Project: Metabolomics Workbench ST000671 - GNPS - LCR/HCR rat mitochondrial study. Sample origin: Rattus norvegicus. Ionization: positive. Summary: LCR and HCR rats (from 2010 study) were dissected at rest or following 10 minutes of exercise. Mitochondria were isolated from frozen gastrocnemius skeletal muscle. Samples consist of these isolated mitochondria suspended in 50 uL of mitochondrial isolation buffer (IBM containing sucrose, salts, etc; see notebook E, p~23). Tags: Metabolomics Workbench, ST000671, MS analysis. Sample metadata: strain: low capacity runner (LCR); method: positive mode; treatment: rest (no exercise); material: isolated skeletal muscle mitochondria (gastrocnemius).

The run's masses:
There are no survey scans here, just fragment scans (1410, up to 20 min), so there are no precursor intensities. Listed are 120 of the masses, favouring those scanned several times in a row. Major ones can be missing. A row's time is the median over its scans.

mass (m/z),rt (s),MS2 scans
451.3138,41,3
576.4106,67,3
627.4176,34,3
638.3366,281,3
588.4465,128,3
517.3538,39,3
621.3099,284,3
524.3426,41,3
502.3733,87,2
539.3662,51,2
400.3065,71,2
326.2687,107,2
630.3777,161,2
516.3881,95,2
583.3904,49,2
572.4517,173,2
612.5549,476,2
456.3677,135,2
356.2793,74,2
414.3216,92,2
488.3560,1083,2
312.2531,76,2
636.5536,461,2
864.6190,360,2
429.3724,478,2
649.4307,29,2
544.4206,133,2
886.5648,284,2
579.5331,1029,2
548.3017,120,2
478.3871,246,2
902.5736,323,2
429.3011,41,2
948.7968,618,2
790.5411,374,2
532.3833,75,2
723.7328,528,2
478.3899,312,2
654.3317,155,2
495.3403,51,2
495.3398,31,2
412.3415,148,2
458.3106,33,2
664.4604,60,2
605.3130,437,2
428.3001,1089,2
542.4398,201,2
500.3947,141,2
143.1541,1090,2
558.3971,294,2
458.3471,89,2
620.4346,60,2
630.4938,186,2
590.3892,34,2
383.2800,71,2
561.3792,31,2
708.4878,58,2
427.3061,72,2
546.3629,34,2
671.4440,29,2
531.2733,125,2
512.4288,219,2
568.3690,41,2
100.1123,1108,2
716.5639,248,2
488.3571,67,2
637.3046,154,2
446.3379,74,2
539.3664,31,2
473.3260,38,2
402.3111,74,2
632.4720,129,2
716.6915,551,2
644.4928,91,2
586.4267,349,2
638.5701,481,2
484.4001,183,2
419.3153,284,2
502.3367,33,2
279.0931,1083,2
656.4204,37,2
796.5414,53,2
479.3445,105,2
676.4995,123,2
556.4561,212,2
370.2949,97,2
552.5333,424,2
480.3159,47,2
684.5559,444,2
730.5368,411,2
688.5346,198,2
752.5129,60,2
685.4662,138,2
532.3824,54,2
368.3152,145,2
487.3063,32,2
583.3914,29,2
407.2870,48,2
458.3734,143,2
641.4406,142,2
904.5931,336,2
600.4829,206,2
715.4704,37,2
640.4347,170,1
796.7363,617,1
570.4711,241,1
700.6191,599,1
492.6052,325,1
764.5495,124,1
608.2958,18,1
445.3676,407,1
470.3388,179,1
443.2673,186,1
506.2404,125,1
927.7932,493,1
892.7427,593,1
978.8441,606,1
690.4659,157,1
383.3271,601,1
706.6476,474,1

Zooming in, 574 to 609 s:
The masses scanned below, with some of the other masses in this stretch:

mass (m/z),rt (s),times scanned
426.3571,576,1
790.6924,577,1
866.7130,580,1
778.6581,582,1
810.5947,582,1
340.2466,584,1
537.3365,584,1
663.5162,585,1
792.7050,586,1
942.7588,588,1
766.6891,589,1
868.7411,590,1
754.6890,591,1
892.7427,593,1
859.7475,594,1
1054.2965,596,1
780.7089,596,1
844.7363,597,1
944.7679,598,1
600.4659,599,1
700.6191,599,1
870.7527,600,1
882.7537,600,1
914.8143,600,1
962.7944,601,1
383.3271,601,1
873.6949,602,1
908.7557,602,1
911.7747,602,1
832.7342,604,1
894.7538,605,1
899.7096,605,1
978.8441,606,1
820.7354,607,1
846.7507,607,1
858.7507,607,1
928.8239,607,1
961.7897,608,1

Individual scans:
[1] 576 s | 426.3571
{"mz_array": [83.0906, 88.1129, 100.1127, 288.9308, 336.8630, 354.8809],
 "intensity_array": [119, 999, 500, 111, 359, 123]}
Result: Low-mass fragments fit 100.1127 C6H14N+, 88.1129 C5H14N+. Formula: undetermined. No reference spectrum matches.

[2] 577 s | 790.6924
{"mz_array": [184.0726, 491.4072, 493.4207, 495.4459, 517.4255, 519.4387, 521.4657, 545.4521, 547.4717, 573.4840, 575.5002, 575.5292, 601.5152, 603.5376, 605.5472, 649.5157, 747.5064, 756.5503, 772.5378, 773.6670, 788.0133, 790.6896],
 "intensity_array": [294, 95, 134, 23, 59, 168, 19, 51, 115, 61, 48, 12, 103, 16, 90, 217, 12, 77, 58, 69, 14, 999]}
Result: Lipid: TG 46:3 (C49H88O6, [M+NH4]+).
Assigned peaks:
- m/z 790.6896 C49H92NO6+ (precursor)
- m/z 773.6670 C49H89O6+ loss of NH3
- m/z 605.5472 C39H73O4+
- m/z 603.5376 C39H71O4+
- m/z 601.5152 C39H69O4+
- m/z 575.5002 C37H67O4+
- m/z 573.4840 C37H65O4+
- m/z 547.4717 C35H63O4+
- m/z 545.4521 C35H61O4+
- m/z 519.4387 C33H59O4+
- m/z 517.4255 C33H57O4+
- m/z 491.4072 C31H55O4+

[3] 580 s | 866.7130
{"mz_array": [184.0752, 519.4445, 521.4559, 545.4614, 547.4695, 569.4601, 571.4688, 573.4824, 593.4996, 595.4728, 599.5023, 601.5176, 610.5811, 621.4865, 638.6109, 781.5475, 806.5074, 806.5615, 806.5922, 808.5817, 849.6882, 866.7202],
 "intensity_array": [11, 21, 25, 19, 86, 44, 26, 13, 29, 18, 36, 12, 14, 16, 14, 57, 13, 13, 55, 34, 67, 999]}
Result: Mass differences fit NH3 to 849.6882. Formula: undetermined. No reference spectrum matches.

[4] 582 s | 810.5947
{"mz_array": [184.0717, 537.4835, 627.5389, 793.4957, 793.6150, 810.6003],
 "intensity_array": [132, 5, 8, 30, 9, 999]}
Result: [M+H]+ of PC 38:4, C46H84NO8P (rule-based lipid annotation).
Assigned peaks:
- m/z 810.6003 C46H85NO8P+ (precursor)

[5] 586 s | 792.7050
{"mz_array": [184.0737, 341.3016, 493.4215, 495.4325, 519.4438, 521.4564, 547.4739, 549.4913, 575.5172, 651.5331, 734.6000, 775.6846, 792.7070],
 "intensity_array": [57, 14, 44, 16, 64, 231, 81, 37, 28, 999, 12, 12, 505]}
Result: triacylglycerol; TG 46:2; C49H90O6; [M+NH4]+.
Assigned peaks:
- m/z 792.7070 C49H94NO6+ (precursor)
- m/z 547.4739 C35H63O4+
- m/z 521.4564 C33H61O4+
- m/z 519.4438 C33H59O4+
- m/z 493.4215 C31H57O4+

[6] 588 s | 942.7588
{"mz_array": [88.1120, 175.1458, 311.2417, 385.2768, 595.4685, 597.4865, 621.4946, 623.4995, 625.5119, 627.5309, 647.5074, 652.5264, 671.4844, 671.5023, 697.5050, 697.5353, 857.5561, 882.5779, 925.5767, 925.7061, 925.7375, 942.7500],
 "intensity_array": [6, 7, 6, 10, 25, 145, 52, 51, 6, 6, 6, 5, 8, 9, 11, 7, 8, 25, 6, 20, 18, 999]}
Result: Composition C61H100NO6+; not identified further.
Assigned peaks:
- m/z 942.7500 C61H100NO6+ (precursor)
- m/z 697.5353 C44H73O6+
- m/z 671.5023 C45H67O4+
- m/z 647.5074 C43H67O4+
- m/z 627.5309 C41H71O4+
- m/z 623.4995 C41H67O4+
- m/z 597.4865 C39H65O4+
- m/z 595.4685 C39H63O4+

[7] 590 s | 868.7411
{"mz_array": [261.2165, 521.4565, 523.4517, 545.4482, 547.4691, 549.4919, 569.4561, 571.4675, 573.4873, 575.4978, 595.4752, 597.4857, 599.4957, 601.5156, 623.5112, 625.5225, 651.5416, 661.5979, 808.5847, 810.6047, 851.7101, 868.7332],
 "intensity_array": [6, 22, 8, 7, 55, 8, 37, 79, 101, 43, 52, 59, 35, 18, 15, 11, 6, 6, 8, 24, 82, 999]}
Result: Level 3: TG 52:6 | C55H94O6 | [M+NH4]+. Only the total of carbons and double bonds is known.
Assigned peaks:
- m/z 868.7332 C55H98NO6+ (precursor)
- m/z 851.7101 C55H95O6+ loss of NH3
- m/z 625.5225 C41H69O4+
- m/z 623.5112 C37H69NO6+•
- m/z 601.5156 C39H69O4+
- m/z 597.4857 C39H65O4+
- m/z 595.4752 C39H63O4+
- m/z 573.4873 C37H65O4+
- m/z 571.4675 C37H63O4+
- m/z 569.4561 C37H61O4+
- m/z 547.4691 C35H63O4+
- m/z 523.4517 C36H59O2+
- m/z 521.4565 C33H61O4+

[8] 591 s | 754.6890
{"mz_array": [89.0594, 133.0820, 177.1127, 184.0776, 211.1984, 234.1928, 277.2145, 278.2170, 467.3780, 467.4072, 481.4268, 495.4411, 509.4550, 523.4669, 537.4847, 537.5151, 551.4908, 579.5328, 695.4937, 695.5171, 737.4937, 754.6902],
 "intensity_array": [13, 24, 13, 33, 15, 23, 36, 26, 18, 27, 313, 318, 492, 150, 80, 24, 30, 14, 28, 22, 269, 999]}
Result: [M+NH4]+ of TG 43:0, C46H88O6 (rule-based lipid annotation).
Assigned peaks:
- m/z 754.6902 C46H92NO6+ (precursor)
- m/z 537.4847 C34H65O4+
- m/z 509.4550 C32H61O4+
- m/z 495.4411 C31H59O4+
- m/z 481.4268 C30H57O4+
- m/z 467.4072 C29H55O4+
- m/z 277.2145 C18H29O2+

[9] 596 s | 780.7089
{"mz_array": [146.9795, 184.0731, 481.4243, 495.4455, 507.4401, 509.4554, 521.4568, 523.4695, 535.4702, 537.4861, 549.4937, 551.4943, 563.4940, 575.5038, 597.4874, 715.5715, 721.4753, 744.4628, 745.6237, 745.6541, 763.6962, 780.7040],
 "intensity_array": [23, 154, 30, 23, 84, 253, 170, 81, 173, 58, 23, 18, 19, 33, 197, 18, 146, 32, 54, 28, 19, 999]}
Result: Level 3: TG 45:1 | C48H90O6 | [M+NH4]+.
Assigned peaks:
- m/z 780.7040 C48H94NO6+ (precursor)
- m/z 537.4861 C34H65O4+
- m/z 535.4702 C34H63O4+
- m/z 523.4695 C33H63O4+
- m/z 521.4568 C33H61O4+
- m/z 509.4554 C32H61O4+
- m/z 507.4401 C32H59O4+
- m/z 481.4243 C30H57O4+

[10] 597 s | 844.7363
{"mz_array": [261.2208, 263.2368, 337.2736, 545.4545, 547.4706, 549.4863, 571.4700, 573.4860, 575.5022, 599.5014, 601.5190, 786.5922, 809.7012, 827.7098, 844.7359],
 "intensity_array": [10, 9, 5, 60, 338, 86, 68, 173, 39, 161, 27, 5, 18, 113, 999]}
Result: triacylglycerol; TG 50:4; C53H94O6; [M+NH4]+.
Assigned peaks:
- m/z 844.7359 C53H98NO6+ (precursor)
- m/z 827.7098 C53H95O6+ loss of NH3
- m/z 809.7012 C53H93O5+ loss of H2O + NH3
- m/z 601.5190 C39H69O4+
- m/z 599.5014 C39H67O4+
- m/z 575.5022 C37H67O4+
- m/z 573.4860 C37H65O4+
- m/z 571.4700 C37H63O4+
- m/z 549.4863 C35H65O4+
- m/z 547.4706 C35H63O4+
- m/z 545.4545 C35H61O4+

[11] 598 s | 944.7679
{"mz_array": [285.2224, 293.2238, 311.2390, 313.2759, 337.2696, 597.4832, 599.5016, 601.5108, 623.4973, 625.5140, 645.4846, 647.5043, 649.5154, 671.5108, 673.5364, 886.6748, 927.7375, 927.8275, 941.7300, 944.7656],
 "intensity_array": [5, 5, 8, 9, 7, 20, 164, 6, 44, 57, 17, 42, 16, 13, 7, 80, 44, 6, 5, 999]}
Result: triacylglycerol; TG 58:10; C61H98O6; [M+NH4]+.
Assigned peaks:
- m/z 944.7656 C61H102NO6+ (precursor)
- m/z 927.7375 C61H99O6+ loss of NH3
- m/z 649.5154 C43H69O4+
- m/z 647.5043 C43H67O4+
- m/z 645.4846 C43H65O4+
- m/z 625.5140 C41H69O4+
- m/z 599.5016 C39H67O4+
- m/z 597.4832 C39H65O4+
- m/z 311.2390 C22H31O+

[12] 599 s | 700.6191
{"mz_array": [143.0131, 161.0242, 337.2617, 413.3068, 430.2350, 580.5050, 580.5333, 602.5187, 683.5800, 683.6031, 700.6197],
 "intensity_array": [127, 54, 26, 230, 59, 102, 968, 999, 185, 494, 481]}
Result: Tentative composition C42H86NO4S+. A better scan would help confirm this.
Assigned peaks:
- m/z 700.6197 C42H86NO4S+ (precursor)
- m/z 683.6031 C42H83O4S+ loss of NH3
- m/z 602.5187 C35H72NO4S+ loss of C7H14
- m/z 580.5333 C36H70NO4+

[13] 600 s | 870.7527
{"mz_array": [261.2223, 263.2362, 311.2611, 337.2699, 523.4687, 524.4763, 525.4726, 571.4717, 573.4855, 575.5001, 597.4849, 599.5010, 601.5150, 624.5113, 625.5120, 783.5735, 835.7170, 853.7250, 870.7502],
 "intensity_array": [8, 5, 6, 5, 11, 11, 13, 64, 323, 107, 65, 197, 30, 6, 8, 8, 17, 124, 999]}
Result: Level 3: TG 52:5 | C55H96O6 | [M+NH4]+.
Assigned peaks:
- m/z 870.7502 C55H100NO6+ (precursor)
- m/z 853.7250 C55H97O6+ loss of NH3
- m/z 835.7170 C55H95O5+ loss of H2O + NH3
- m/z 601.5150 C39H69O4+
- m/z 599.5010 C39H67O4+
- m/z 597.4849 C39H65O4+
- m/z 575.5001 C37H67O4+
- m/z 573.4855 C37H65O4+
- m/z 571.4717 C37H63O4+

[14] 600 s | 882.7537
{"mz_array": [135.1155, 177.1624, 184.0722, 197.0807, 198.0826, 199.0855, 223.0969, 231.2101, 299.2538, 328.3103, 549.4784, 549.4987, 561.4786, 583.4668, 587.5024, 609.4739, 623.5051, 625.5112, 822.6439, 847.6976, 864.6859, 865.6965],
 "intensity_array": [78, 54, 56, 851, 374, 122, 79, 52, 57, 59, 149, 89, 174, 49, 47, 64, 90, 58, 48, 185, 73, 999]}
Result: Tentative composition C56H100NO6+.

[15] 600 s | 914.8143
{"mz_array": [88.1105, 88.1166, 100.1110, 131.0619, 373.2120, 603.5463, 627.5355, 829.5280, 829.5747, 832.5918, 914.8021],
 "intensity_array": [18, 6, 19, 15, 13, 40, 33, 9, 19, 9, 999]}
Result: Tentative composition C58H108NO6+.
Assigned peaks:
- m/z 627.5355 C41H71O4+

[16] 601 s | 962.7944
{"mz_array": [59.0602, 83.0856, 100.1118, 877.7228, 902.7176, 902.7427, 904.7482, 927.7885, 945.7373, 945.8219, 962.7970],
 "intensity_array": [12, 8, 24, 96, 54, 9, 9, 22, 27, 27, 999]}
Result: Low-mass fragments fit 100.1118 C6H14N+, 83.0856 C6H11+, 59.0602 C2H7N2+. Formula: undetermined. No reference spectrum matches.

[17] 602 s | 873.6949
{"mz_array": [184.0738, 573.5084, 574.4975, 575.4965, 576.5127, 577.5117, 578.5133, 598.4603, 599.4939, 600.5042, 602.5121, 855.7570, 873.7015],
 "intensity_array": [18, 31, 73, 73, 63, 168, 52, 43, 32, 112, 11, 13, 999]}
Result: Tentative composition C55H94NaO6+.
Assigned peaks:
- m/z 873.7015 C55H94NaO6+ (precursor)
- m/z 577.5117 C35H70NaO4+
- m/z 575.4965 C35H68NaO4+
- m/z 574.4975 C37H66O4+•
- m/z 573.5084 C34H69O6+

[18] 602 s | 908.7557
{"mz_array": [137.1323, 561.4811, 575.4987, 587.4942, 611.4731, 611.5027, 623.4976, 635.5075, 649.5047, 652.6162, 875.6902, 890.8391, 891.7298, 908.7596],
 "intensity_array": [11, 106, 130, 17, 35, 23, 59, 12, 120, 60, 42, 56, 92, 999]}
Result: Tentative composition C58H100NO6+. The selected precursor is its M+2 isotope peak.

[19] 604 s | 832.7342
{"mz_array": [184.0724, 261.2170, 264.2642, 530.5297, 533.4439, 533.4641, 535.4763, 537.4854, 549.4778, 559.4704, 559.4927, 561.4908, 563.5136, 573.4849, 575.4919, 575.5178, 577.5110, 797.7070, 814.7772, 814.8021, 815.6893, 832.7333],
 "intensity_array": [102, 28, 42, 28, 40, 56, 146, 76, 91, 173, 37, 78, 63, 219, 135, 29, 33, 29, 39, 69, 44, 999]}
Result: Level 4: C52H98NO6+.
Assigned peaks:
- m/z 832.7333 C52H98NO6+ (precursor)
- m/z 797.7070 C52H93O5+ loss of H2O + NH3
- m/z 575.4919 C36H65NO4+•
- m/z 573.4849 C37H65O4+
- m/z 561.4908 C36H65O4+
- m/z 559.4927 C33H67O6+
- m/z 559.4704 C36H63O4+
- m/z 549.4778 C34H63NO4+•
- m/z 537.4854 C34H65O4+
- m/z 533.4439 C33H59NO4+•
- m/z 530.5297 C36H68NO+

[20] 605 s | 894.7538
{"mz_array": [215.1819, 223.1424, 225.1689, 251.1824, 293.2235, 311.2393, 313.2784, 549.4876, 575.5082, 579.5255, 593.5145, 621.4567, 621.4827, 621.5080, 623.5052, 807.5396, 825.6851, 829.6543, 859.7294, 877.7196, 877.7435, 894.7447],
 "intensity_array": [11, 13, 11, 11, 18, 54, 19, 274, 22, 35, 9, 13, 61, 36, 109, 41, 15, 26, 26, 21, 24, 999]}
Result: [M+NH4]+ of TG 54:7, C57H96O6 (rule-based lipid annotation).
Assigned peaks:
- m/z 894.7447 C57H100NO6+ (precursor)
- m/z 623.5052 C41H67O4+
- m/z 621.5080 C38H69O6+
- m/z 621.4827 C41H65O4+
- m/z 549.4876 C35H65O4+

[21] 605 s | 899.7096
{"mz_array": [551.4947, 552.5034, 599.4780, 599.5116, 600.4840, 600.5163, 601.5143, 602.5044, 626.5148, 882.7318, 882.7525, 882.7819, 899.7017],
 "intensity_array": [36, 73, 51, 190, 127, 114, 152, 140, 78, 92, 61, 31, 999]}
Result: Appears at about the same time as scan 20, and together they fit one molecule, C57H96O6, as [M+NH4]+ there and [M+Na]+ here. The ion is then C57H96NaO6+.
Assigned peaks:
- m/z 899.7017 C57H96NaO6+ (precursor)
- m/z 600.4840 C40H65NaO2+•
- m/z 599.5116 C41H68NaO+

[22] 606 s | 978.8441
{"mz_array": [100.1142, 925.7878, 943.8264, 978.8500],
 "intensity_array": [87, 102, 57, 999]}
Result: Tentative composition C63H112NO6+. A better scan would help confirm this.

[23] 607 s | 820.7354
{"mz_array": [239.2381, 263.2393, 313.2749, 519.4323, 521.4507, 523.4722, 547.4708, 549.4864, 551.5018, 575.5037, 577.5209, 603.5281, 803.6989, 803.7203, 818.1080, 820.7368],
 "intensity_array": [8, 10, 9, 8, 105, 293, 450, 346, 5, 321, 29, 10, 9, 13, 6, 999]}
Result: Level 3: TG 48:2 | C51H94O6 | [M+NH4]+.
Assigned peaks:
- m/z 820.7368 C51H98NO6+ (precursor)
- m/z 577.5209 C37H69O4+
- m/z 575.5037 C37H67O4+
- m/z 549.4864 C35H65O4+
- m/z 547.4708 C35H63O4+
- m/z 523.4722 C33H63O4+

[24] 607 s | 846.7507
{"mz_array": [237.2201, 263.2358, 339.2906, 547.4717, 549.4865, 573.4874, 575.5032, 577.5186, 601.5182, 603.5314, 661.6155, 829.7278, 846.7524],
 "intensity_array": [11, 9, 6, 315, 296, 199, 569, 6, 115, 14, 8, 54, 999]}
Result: Lipid: TG 50:3 (C53H96O6, [M+NH4]+).
Assigned peaks:
- m/z 846.7524 C53H100NO6+ (precursor)
- m/z 829.7278 C53H97O6+ loss of NH3
- m/z 601.5182 C39H69O4+
- m/z 575.5032 C37H67O4+
- m/z 573.4874 C37H65O4+
- m/z 549.4865 C35H65O4+
- m/z 547.4717 C35H63O4+

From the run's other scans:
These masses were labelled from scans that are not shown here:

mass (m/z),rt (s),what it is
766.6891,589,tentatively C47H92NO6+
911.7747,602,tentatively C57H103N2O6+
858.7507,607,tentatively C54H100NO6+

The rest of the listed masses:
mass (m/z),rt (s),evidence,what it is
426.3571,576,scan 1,unassigned
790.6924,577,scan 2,"TG 46:3, C49H88O6 [M+NH4]+"
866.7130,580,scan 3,unassigned
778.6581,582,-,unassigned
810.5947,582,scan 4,"PC 38:4, C46H84NO8P [M+H]+"
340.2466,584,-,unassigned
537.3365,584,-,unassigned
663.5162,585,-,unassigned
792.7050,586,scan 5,"TG 46:2, C49H90O6 [M+NH4]+"
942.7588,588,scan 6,C61H100NO6+
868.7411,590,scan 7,"TG 52:6, C55H94O6 [M+NH4]+"
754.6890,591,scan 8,"TG 43:0, C46H88O6 [M+NH4]+"
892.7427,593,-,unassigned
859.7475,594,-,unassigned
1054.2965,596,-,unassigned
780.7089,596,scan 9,"TG 45:1, C48H90O6 [M+NH4]+"
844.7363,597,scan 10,"TG 50:4, C53H94O6 [M+NH4]+"
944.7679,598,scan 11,"TG 58:10, C61H98O6 [M+NH4]+"
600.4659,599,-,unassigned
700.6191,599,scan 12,tentatively C42H86NO4S+
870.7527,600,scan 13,"TG 52:5, C55H96O6 [M+NH4]+"
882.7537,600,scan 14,tentatively C56H100NO6+
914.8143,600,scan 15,tentatively C58H108NO6+
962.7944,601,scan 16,unassigned
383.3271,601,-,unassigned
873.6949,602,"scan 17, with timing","tentatively C55H94NaO6+, though it may just be [M+2Na-H]+ of the molecule that gives 846.7507 (TG 50:3)"
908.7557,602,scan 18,perhaps an isotope peak of C58H100NO6+
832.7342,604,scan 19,C52H98NO6+
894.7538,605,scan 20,"TG 54:7, C57H96O6 [M+NH4]+"
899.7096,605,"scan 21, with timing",probably [M+Na]+ of the molecule that gives 894.7538 (TG 54:7)
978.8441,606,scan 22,tentatively C63H112NO6+
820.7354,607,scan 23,"TG 48:2, C51H94O6 [M+NH4]+"
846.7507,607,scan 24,"TG 50:3, C53H96O6 [M+NH4]+"
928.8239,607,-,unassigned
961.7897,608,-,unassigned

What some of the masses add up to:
- At 605 s, 2 masses probably come from one molecule, TG 54:7 (C57H96O6): 894.7538 [M+NH4]+ and 899.7096 [M+Na]+.